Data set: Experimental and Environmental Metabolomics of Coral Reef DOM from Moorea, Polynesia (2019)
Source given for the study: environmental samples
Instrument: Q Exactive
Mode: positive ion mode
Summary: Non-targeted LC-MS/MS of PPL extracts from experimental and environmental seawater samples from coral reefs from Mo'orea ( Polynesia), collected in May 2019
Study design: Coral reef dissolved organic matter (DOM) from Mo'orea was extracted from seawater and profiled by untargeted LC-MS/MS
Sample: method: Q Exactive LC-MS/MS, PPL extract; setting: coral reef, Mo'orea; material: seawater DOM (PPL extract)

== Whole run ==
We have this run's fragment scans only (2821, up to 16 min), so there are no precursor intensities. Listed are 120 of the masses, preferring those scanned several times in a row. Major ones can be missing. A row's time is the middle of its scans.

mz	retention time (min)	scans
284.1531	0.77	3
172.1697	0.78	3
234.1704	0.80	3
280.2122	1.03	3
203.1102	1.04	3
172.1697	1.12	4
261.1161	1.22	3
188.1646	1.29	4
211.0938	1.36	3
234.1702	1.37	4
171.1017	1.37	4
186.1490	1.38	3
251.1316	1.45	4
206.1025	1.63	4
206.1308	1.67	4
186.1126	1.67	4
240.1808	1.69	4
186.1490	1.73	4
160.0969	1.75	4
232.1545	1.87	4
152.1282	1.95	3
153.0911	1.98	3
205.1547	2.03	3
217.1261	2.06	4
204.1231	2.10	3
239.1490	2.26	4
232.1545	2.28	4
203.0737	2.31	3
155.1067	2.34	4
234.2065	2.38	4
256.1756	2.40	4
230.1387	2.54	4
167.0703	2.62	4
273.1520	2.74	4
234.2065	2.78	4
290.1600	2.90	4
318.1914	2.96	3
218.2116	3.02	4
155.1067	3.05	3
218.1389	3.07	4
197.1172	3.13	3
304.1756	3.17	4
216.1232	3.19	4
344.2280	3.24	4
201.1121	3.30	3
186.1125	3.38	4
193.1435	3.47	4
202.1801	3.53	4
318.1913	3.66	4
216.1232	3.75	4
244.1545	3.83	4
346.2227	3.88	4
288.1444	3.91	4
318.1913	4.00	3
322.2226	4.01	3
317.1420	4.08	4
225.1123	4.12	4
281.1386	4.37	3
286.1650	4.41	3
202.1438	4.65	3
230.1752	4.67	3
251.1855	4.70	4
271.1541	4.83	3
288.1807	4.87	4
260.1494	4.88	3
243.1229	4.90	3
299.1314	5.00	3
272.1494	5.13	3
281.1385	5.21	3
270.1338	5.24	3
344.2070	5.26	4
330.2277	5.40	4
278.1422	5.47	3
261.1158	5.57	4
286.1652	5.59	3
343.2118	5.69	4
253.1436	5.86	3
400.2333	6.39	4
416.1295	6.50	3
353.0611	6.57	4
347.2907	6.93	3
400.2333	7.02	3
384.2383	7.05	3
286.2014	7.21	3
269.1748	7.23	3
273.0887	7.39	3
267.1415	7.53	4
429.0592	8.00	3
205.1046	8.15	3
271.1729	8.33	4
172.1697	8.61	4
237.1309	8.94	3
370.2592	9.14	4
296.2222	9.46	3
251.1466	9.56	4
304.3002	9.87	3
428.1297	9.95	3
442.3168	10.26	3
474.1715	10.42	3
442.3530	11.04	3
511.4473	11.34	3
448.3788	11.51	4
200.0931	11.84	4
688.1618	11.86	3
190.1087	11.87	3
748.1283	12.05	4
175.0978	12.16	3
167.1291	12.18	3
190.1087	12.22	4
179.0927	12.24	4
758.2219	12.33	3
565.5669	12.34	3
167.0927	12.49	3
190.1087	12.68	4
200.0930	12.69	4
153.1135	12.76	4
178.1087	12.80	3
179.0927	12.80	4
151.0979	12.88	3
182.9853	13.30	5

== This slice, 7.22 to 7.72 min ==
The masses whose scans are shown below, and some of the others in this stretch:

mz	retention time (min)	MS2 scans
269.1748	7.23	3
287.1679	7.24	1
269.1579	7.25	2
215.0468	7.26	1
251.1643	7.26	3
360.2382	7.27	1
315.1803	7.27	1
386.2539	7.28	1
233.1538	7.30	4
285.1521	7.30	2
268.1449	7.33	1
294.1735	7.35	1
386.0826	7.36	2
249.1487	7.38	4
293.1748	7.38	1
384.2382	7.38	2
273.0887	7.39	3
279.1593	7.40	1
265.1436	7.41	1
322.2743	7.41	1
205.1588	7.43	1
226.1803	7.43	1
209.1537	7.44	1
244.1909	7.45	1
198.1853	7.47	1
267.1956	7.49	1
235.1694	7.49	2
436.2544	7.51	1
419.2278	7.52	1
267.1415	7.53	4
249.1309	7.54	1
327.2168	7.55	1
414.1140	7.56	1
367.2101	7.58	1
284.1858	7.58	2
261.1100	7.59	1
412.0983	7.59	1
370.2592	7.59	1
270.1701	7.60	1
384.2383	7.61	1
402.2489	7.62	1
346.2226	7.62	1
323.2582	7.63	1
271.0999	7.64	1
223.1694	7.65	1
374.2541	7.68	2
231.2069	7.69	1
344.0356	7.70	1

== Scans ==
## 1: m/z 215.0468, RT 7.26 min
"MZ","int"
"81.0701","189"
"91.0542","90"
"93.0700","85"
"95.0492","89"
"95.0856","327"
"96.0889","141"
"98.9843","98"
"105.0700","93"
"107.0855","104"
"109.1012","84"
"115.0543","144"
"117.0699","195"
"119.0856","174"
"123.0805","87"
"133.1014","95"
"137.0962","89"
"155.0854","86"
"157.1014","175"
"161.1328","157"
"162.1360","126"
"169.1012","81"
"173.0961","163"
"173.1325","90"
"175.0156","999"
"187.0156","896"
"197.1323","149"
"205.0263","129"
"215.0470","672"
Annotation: Likely formula C9H11O4P ([M+H]+, ion C9H12O4P+).
Peaks:
81.0701 C6H9+
91.0542 C7H7+
93.0700 C7H9+
95.0492 C6H7O+
95.0856 C7H11+
98.9843 H4O4P+
105.0700 C8H9+
107.0855 C8H11+
115.0543 C9H7+
117.0699 C9H9+ (loss of H3PO4)
119.0856 C9H11+ (loss of HO4P)
175.0156 C6H8O4P+ (loss of C3H4)
187.0156 C7H8O4P+ (loss of C2H4)
215.0470 C9H12O4P+ (precursor)

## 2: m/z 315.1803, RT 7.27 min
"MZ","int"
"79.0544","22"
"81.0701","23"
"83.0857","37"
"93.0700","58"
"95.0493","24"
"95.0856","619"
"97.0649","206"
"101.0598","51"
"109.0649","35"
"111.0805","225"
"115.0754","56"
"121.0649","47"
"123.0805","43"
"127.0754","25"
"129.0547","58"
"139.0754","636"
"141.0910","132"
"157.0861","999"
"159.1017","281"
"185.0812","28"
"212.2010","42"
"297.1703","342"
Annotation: Composition C16H27O6+; not identified further.
Peaks:
93.0700 C7H9+
95.0856 C7H11+
97.0649 C6H9O+
101.0598 C5H9O2+
111.0805 C7H11O+
115.0754 C6H11O2+
121.0649 C8H9O+
129.0547 C6H9O3+
139.0754 C8H11O2+
141.0910 C8H13O2+
157.0861 C8H13O3+
159.1017 C8H15O3+
297.1703 C16H25O5+ (loss of H2O)

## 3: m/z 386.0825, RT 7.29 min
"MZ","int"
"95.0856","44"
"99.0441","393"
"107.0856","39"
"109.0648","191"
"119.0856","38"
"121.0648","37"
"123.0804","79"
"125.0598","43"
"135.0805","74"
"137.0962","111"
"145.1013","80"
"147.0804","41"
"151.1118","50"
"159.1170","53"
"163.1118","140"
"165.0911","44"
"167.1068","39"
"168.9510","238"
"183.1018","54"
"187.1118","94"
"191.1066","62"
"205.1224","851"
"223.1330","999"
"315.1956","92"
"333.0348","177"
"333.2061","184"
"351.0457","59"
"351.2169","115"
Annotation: Tentative formulas, best first: C10H22NNaO11P+, score 0.13. Small ions: 163.1118 C11H15O+, 159.1170 C12H15+, 151.1118 C10H15O+, 145.1013 C11H13+, 137.0962 C9H13O+, 109.0648 C7H9O+, 99.0441 C5H7O2+.

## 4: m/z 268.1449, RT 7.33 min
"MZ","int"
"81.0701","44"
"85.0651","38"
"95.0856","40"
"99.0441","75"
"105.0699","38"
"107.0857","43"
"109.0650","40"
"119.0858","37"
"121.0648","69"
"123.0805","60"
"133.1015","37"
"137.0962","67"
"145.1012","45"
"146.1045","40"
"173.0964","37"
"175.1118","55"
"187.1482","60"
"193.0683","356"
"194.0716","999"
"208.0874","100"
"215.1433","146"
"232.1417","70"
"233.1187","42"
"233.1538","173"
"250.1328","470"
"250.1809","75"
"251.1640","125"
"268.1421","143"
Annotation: Ion formula probably C16H18N3O+.

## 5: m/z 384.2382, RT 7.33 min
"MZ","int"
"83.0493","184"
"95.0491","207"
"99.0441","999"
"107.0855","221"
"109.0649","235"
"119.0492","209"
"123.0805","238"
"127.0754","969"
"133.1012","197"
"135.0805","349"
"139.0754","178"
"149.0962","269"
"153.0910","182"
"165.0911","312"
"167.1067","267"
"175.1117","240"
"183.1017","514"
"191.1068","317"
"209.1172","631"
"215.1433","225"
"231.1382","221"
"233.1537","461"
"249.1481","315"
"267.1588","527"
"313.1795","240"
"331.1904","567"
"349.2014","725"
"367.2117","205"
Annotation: Likely formula C20H30O6 ([M+NH4]+, ion C20H34NO6+).
Peaks:
83.0493 C5H7O+
95.0491 C6H7O+
99.0441 C5H7O2+
107.0855 C8H11+
109.0649 C7H9O+
119.0492 C8H7O+
127.0754 C7H11O2+
139.0754 C8H11O2+
153.0910 C9H13O2+
165.0911 C10H13O2+
167.1067 C10H15O2+
175.1117 C12H15O+
183.1017 C10H15O3+
191.1068 C12H15O2+
209.1172 C12H17O3+
233.1537 C15H21O2+
249.1481 C15H21O3+
267.1588 C15H23O4+
313.1795 C20H25O3+
331.1904 C20H27O4+ (loss of 2 H2O + NH3)
349.2014 C20H29O5+ (loss of H2O + NH3)
367.2117 C20H31O6+ (loss of NH3)

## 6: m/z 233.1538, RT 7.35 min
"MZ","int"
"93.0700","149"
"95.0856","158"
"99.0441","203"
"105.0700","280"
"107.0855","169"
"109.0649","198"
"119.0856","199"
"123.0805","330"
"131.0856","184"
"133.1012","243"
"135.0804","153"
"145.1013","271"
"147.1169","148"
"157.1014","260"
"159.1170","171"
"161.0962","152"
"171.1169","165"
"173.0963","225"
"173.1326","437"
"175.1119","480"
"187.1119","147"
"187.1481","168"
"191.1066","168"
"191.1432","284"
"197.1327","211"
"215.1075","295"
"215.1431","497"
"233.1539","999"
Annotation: Composition C15H21O2+; not identified further.
Peaks:
93.0700 C7H9+
95.0856 C7H11+
99.0441 C5H7O2+
105.0700 C8H9+
107.0855 C8H11+
109.0649 C7H9O+
119.0856 C9H11+
131.0856 C10H11+
145.1013 C11H13+ (loss of C4H8O2)
147.1169 C11H15+ (loss of C4H6O2)
157.1014 C12H13+ (loss of C3H8O2)
159.1170 C12H15+ (loss of C3H6O2)
161.0962 C11H13O+ (loss of C4H8O)
171.1169 C13H15+ (loss of C2H6O2)
173.0963 C12H13O+ (loss of C3H8O)
173.1326 C13H17+ (loss of C2H4O2)
175.1119 C12H15O+ (loss of C3H6O)
187.1119 C13H15O+ (loss of C2H6O)
187.1481 C14H19+ (loss of CH2O2)
191.1066 C12H15O2+ (loss of C3H6)
191.1432 C13H19O+ (loss of C2H2O)
197.1327 C15H17+ (loss of 2 H2O)
215.1431 C15H19O+ (loss of H2O)
233.1539 C15H21O2+ (precursor)

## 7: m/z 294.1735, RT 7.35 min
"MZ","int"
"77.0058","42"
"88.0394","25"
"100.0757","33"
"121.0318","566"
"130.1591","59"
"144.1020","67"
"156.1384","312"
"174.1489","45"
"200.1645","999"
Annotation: Likely formula C13H27NO4S ([M+H]+, ion C13H28NO4S+).
Peaks:
77.0058 C2H5OS+
121.0318 C4H9O2S+
130.1591 C8H20N+
144.1020 C7H14NO2+
156.1384 C9H18NO+
174.1489 C9H20NO2+
200.1645 C11H22NO2+ (loss of C2H6O2S)

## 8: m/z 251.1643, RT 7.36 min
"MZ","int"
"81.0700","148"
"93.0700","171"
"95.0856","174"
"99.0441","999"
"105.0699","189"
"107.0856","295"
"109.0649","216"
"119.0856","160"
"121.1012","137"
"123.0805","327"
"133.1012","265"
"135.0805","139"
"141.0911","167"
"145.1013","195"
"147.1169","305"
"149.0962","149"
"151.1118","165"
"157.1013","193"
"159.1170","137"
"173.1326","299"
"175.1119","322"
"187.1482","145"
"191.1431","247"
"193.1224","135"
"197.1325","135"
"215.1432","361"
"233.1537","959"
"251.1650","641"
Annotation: Composition C15H23O3+; not identified further.
Peaks:
81.0700 C6H9+
93.0700 C7H9+
95.0856 C7H11+
99.0441 C5H7O2+
105.0699 C8H9+
107.0856 C8H11+
109.0649 C7H9O+
119.0856 C9H11+
141.0911 C8H13O2+
145.1013 C11H13+
147.1169 C11H15+
151.1118 C10H15O+
157.1013 C12H13+
159.1170 C12H15+ (loss of C3H8O3)
173.1326 C13H17+ (loss of C2H6O3)
175.1119 C12H15O+ (loss of C3H8O2)
187.1482 C14H19+ (loss of CH2O2 + H2O)
191.1431 C13H19O+ (loss of C2H4O2)
193.1224 C12H17O2+ (loss of C3H6O)
197.1325 C15H17+ (loss of 3 H2O)
215.1432 C15H19O+ (loss of 2 H2O)
233.1537 C15H21O2+ (loss of H2O)
251.1650 C15H23O3+ (precursor)

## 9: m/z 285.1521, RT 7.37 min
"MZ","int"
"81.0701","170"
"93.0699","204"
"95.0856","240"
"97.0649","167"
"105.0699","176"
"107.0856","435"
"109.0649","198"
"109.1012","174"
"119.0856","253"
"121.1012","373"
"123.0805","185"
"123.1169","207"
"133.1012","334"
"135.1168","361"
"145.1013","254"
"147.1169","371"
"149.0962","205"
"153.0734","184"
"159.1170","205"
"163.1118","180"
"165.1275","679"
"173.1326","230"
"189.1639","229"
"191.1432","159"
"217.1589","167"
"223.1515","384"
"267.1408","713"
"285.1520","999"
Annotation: Composition C15H25O3S+; not identified further.
Peaks:
81.0701 C6H9+
93.0699 C7H9+
95.0856 C7H11+
97.0649 C6H9O+
105.0699 C8H9+
107.0856 C8H11+
109.0649 C7H9O+
109.1012 C8H13+
119.0856 C9H11+
123.1169 C9H15+
135.1168 C10H15+
145.1013 C11H13+
147.1169 C11H15+
153.0734 C9H13S+
159.1170 C12H15+
163.1118 C11H15O+
165.1275 C11H17O+
173.1326 C13H17+
189.1639 C14H21+ (loss of CH4O3S)
191.1432 C13H19O+ (loss of C2H6O2S)
217.1589 C15H21O+
223.1515 C14H23S+ (loss of CH2O3)
267.1408 C15H23O2S+ (loss of H2O)
285.1520 C15H25O3S+ (precursor)

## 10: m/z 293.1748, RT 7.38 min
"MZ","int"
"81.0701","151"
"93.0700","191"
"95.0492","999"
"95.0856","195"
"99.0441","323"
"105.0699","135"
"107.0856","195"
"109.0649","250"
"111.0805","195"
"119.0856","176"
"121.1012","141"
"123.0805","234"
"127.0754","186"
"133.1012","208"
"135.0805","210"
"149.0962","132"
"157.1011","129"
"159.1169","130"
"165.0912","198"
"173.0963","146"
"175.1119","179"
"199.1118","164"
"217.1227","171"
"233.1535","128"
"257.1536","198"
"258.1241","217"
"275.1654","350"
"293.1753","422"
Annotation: Composition C17H25O4+; not identified further.
Peaks:
81.0701 C6H9+
93.0700 C7H9+
95.0492 C6H7O+
95.0856 C7H11+
99.0441 C5H7O2+
105.0699 C8H9+
107.0856 C8H11+
109.0649 C7H9O+
111.0805 C7H11O+
119.0856 C9H11+
127.0754 C7H11O2+
157.1011 C12H13+
159.1169 C12H15+
165.0912 C10H13O2+
173.0963 C12H13O+
175.1119 C12H15O+
199.1118 C14H15O+
217.1227 C14H17O2+ (loss of C3H8O2)
233.1535 C15H21O2+ (loss of C2H4O2)
257.1536 C17H21O2+ (loss of 2 H2O)
275.1654 C17H23O3+ (loss of H2O)
293.1753 C17H25O4+ (precursor)

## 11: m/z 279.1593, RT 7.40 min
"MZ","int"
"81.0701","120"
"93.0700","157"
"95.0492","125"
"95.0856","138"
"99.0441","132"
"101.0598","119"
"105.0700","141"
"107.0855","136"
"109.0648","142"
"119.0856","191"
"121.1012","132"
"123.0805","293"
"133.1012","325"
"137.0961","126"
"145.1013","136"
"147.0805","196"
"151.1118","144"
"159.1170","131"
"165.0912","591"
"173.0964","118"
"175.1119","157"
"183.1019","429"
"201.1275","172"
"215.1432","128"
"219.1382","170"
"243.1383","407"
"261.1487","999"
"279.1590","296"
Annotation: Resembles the [M+H]+ spectrum of Rupestonic acid (C=C(C(=O)O)C1CCC(C)C2CC(=O)C(C)=C2C1, m/z 249.1485); the precursor differs by +CH2O. Likely C16H22O4, observed as [M+H]+. Treat the relationship as a lead only.
Peaks:
81.0701 C6H9+
93.0700 C7H9+
95.0492 C6H7O+
95.0856 C7H11+
99.0441 C5H7O2+
105.0700 C8H9+
107.0855 C8H11+
109.0648 C7H9O+
119.0856 C9H11+
137.0961 C9H13O+
145.1013 C11H13+
147.0805 C10H11O+
159.1170 C12H15+
165.0912 C10H13O2+
173.0964 C12H13O+
175.1119 C12H15O+
183.1019 C10H15O3+ (loss of C6H8O)
201.1275 C14H17O+ (loss of C2H6O3)
215.1432 C15H19O+ (loss of CH2O2 + H2O)
219.1382 C14H19O2+ (loss of C2H4O2)
243.1383 C16H19O2+ (loss of 2 H2O)
261.1487 C16H21O3+ (loss of H2O)
279.1590 C16H23O4+ (precursor)

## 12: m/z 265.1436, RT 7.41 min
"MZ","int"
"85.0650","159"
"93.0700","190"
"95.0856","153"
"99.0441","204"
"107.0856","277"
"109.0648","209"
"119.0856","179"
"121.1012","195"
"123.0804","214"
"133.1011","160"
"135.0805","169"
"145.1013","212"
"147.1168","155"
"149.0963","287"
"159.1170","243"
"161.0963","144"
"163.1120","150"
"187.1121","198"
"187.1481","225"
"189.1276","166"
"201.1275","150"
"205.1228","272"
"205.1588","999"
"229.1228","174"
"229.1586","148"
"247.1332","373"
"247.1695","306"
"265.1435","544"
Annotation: Composition C15H21O4+; not identified further.
Peaks:
85.0650 C5H9O+
93.0700 C7H9+
95.0856 C7H11+
99.0441 C5H7O2+
107.0856 C8H11+
109.0648 C7H9O+
119.0856 C9H11+
145.1013 C11H13+
147.1168 C11H15+
159.1170 C12H15+
161.0963 C11H13O+
163.1120 C11H15O+
187.1121 C13H15O+ (loss of C2H6O3)
187.1481 C14H19+ (loss of CH2O4)
189.1276 C13H17O+ (loss of C2H4O3)
201.1275 C14H17O+ (loss of CH2O2 + H2O)
205.1228 C13H17O2+ (loss of C2H4O2)
229.1228 C15H17O2+ (loss of 2 H2O)
247.1332 C15H19O3+ (loss of H2O)
265.1435 C15H21O4+ (precursor)

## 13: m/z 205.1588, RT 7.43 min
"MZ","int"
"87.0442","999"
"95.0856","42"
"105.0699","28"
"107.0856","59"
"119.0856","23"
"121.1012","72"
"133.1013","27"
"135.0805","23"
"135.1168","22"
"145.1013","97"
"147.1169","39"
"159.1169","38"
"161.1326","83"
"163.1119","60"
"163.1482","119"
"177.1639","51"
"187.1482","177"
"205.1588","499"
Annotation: Composition C14H21O+; not identified further. Much of the strong signal is not assigned to this ion.

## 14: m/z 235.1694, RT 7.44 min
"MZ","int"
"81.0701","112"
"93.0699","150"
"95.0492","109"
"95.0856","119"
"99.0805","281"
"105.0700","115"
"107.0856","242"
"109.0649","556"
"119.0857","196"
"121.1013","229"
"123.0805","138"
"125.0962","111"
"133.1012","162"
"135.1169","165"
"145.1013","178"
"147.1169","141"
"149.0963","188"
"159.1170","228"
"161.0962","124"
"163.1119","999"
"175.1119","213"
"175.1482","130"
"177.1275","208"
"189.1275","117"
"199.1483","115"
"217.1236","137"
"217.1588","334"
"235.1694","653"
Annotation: Composition C15H23O2+; not identified further.
Peaks:
81.0701 C6H9+
93.0699 C7H9+
95.0492 C6H7O+
95.0856 C7H11+
99.0805 C6H11O+
105.0700 C8H9+
107.0856 C8H11+
109.0649 C7H9O+
119.0857 C9H11+
125.0962 C8H13O+
135.1169 C10H15+
145.1013 C11H13+ (loss of C4H10O2)
147.1169 C11H15+ (loss of C4H8O2)
159.1170 C12H15+ (loss of C3H8O2)
161.0962 C11H13O+ (loss of C4H10O)
163.1119 C11H15O+ (loss of C4H8O)
175.1119 C12H15O+ (loss of C3H8O)
175.1482 C13H19+ (loss of C2H4O2)
177.1275 C12H17O+ (loss of C3H6O)
189.1275 C13H17O+ (loss of C2H6O)
199.1483 C15H19+ (loss of 2 H2O)
217.1588 C15H21O+ (loss of H2O)
235.1694 C15H23O2+ (precursor)

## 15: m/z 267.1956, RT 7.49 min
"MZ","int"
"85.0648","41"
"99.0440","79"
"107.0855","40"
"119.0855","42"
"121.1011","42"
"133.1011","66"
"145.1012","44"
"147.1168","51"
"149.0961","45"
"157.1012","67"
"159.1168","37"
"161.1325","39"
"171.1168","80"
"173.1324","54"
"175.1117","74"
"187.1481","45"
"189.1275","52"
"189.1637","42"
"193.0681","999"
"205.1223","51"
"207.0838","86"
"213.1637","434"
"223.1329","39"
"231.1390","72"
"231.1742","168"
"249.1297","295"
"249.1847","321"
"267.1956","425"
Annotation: Likely formula C16H26O3 ([M+H]+, ion C16H27O3+).

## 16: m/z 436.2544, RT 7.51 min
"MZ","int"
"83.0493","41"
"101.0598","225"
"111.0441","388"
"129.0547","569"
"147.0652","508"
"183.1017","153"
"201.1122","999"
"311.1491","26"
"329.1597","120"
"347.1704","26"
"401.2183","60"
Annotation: [M+NH4]+ of C20H34O9; best candidate, uncertain: (AA-BD)2 linear, O=C(O)CCCCC(=O)OCCCCOC(=O)CCCCC(=O)OCCCCO. Likely class: Hydroxy acids and derivatives.
Peaks:
83.0493 C5H7O+
101.0598 C5H9O2+
111.0441 C6H7O2+
129.0547 C6H9O3+
147.0652 C6H11O4+
183.1017 C10H15O3+
201.1122 C10H17O4+
401.2183 C20H33O8+ (loss of H2O + NH3)
Candidates for C20H34O9 [M+NH4]+, with the chance of each:
(AA-BD)2 linear, O=C(O)CCCCC(=O)OCCCCOC(=O)CCCCC(=O)OCCCCO: 63%
not listed: 37%

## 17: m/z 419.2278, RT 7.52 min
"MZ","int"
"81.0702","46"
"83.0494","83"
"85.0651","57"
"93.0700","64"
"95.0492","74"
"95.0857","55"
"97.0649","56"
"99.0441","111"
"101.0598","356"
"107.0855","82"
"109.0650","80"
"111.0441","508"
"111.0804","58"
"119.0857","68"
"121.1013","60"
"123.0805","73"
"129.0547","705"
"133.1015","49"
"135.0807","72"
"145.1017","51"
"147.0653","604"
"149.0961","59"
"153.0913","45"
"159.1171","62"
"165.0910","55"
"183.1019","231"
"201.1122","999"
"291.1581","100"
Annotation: Elutes with scan 16, and together they fit one molecule, C20H34O9, as [M+NH4]+ there and [M+H]+ here. [M+H]+ of C20H34O9; best candidate, uncertain: (AA-BD)2 linear, O=C(O)CCCCC(=O)OCCCCOC(=O)CCCCC(=O)OCCCCO.
Peaks:
81.0702 C6H9+
83.0494 C5H7O+
85.0651 C5H9O+
93.0700 C7H9+
95.0492 C6H7O+
95.0857 C7H11+
97.0649 C6H9O+
99.0441 C5H7O2+
101.0598 C5H9O2+
107.0855 C8H11+
109.0650 C7H9O+
111.0441 C6H7O2+
111.0804 C7H11O+
119.0857 C9H11+
129.0547 C6H9O3+
145.1017 C11H13+
147.0653 C6H11O4+
153.0913 C9H13O2+
159.1171 C12H15+
165.0910 C10H13O2+
183.1019 C10H15O3+
201.1122 C10H17O4+
Candidates for C20H34O9 [M+H]+, with the chance of each:
(AA-BD)2 linear, O=C(O)CCCCC(=O)OCCCCOC(=O)CCCCC(=O)OCCCCO: 59%
not listed: 41%

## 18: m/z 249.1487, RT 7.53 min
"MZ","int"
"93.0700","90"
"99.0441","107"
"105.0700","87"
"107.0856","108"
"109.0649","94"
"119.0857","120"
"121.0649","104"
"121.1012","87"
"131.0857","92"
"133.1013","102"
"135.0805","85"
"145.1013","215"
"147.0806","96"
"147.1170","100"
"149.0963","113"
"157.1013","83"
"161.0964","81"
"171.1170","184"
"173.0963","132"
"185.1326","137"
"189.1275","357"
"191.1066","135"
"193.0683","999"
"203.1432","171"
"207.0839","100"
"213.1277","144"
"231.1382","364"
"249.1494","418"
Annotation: Likely formula C15H20O3 ([M+H]+, ion C15H21O3+).
Peaks:
93.0700 C7H9+
99.0441 C5H7O2+
105.0700 C8H9+
107.0856 C8H11+
109.0649 C7H9O+
119.0857 C9H11+
121.0649 C8H9O+
131.0857 C10H11+
145.1013 C11H13+
147.0806 C10H11O+
147.1170 C11H15+
157.1013 C12H13+ (loss of C3H8O3)
161.0964 C11H13O+ (loss of C4H8O2)
171.1170 C13H15+ (loss of C2H6O3)
173.0963 C12H13O+ (loss of C3H8O2)
185.1326 C14H17+ (loss of CH2O2 + H2O)
189.1275 C13H17O+ (loss of C2H4O2)
191.1066 C12H15O2+ (loss of C3H6O)
203.1432 C14H19O+ (loss of CH2O2)
213.1277 C15H17O+ (loss of 2 H2O)
231.1382 C15H19O2+ (loss of H2O)
249.1494 C15H21O3+ (precursor)

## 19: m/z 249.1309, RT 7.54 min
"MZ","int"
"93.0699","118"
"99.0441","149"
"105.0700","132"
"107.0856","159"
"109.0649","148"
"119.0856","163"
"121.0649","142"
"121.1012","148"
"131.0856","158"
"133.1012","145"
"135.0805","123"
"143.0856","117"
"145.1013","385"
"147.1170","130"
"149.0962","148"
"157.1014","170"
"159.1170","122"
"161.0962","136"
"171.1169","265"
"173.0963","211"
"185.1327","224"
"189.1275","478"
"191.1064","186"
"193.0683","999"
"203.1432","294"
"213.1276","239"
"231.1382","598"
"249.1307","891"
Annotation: Ion formula probably C15H21OS+. Another ion of the same compound would help confirm this.
Peaks:
93.0699 C7H9+
105.0700 C8H9+
107.0856 C8H11+
109.0649 C7H9O+
119.0856 C9H11+
121.0649 C8H9O+
131.0856 C10H11+
143.0856 C11H11+
145.1013 C11H13+
147.1170 C11H15+
157.1014 C12H13+ (loss of C3H8OS)
159.1170 C12H15+ (loss of C3H6OS)
161.0962 C11H13O+ (loss of C4H8S)
171.1169 C13H15+ (loss of C2H6OS)
173.0963 C12H13O+ (loss of C3H8S)
185.1327 C14H17+ (loss of CH4OS)
189.1275 C13H17O+ (loss of C2H4S)
193.0683 C11H13OS+ (loss of C4H8)
203.1432 C14H19O+ (loss of CH2S)
213.1276 C15H17O+
249.1307 C15H21OS+ (precursor)

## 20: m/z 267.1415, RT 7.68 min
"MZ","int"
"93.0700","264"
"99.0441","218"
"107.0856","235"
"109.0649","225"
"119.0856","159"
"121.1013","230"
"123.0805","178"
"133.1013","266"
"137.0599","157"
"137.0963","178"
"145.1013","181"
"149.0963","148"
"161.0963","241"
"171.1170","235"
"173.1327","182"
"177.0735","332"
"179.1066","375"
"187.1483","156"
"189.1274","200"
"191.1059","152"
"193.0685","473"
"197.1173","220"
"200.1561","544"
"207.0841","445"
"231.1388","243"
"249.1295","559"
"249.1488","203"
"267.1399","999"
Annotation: Small ions: 173.1327 C13H17+, 145.1013 C11H13+, 137.0963 C9H13O+, 137.0599 C8H9O2+, 119.0856 C9H11+, 109.0649 C7H9O+, 107.0856 C8H11+, 99.0441 C5H7O2+, 93.0700 C7H9+.

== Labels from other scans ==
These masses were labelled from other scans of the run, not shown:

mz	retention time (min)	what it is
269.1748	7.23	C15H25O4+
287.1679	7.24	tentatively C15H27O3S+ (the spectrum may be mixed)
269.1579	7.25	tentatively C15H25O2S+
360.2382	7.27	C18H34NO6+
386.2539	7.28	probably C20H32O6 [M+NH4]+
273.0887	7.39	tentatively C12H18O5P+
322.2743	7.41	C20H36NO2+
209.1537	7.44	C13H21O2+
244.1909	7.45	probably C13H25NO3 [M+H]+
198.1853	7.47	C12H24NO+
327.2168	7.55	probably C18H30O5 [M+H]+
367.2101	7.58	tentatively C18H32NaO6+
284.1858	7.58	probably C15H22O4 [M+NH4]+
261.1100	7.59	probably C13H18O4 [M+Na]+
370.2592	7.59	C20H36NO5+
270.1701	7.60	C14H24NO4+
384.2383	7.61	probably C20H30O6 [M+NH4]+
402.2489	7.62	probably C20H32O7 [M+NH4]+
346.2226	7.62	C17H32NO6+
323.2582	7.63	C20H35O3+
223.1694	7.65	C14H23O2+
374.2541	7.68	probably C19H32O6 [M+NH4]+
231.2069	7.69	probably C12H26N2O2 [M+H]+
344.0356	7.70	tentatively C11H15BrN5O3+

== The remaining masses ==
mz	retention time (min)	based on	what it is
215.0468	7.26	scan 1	probably C9H11O4P [M+H]+
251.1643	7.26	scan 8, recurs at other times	C15H23O3+ (perhaps background, or a peak's tail)
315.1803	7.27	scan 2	C16H27O6+
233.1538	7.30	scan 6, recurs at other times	C15H21O2+ (perhaps background, or a peak's tail)
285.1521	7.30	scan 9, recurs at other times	C15H25O3S+ (perhaps background, or a peak's tail)
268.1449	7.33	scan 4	tentatively C16H18N3O+
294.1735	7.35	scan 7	probably C13H27NO4S [M+H]+
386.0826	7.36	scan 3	unlabelled
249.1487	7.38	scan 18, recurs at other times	probably C15H20O3 [M+H]+ (perhaps background, or a peak's tail)
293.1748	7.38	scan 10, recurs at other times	C17H25O4+ (perhaps background, or a peak's tail)
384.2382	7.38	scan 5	probably C20H30O6 [M+NH4]+
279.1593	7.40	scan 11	probably C16H22O4 [M+H]+
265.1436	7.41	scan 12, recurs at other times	C15H21O4+ (perhaps background, or a peak's tail)
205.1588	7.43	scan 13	probably C14H21O+ (the spectrum may be mixed)
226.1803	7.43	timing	probably [M+H-H2O]+ of the molecule that gives 244.1909 (C13H25NO3)
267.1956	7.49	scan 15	probably C16H26O3 [M+H]+
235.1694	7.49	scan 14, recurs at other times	C15H23O2+ (perhaps background, or a peak's tail)
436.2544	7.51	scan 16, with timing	probably [M+NH4]+ of the molecule that gives 419.2278 (tentatively (AA-BD)2 linear), usually a lab contaminant
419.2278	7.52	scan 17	tentatively (AA-BD)2 linear, C20H34O9 [M+H]+, usually a lab contaminant
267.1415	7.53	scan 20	unlabelled
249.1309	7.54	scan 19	tentatively C15H21OS+
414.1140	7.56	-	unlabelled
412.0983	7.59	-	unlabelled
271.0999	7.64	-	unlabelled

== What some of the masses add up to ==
- At 7.45 min, 2 masses probably come from one molecule, C13H25NO3: 244.1909 [M+H]+ and 226.1803 [M+H-H2O]+.
- At 7.52 min, 2 masses probably come from one molecule, tentatively (AA-BD)2 linear (C20H34O9), usually a lab contaminant: 419.2278 [M+H]+ and 436.2544 [M+NH4]+.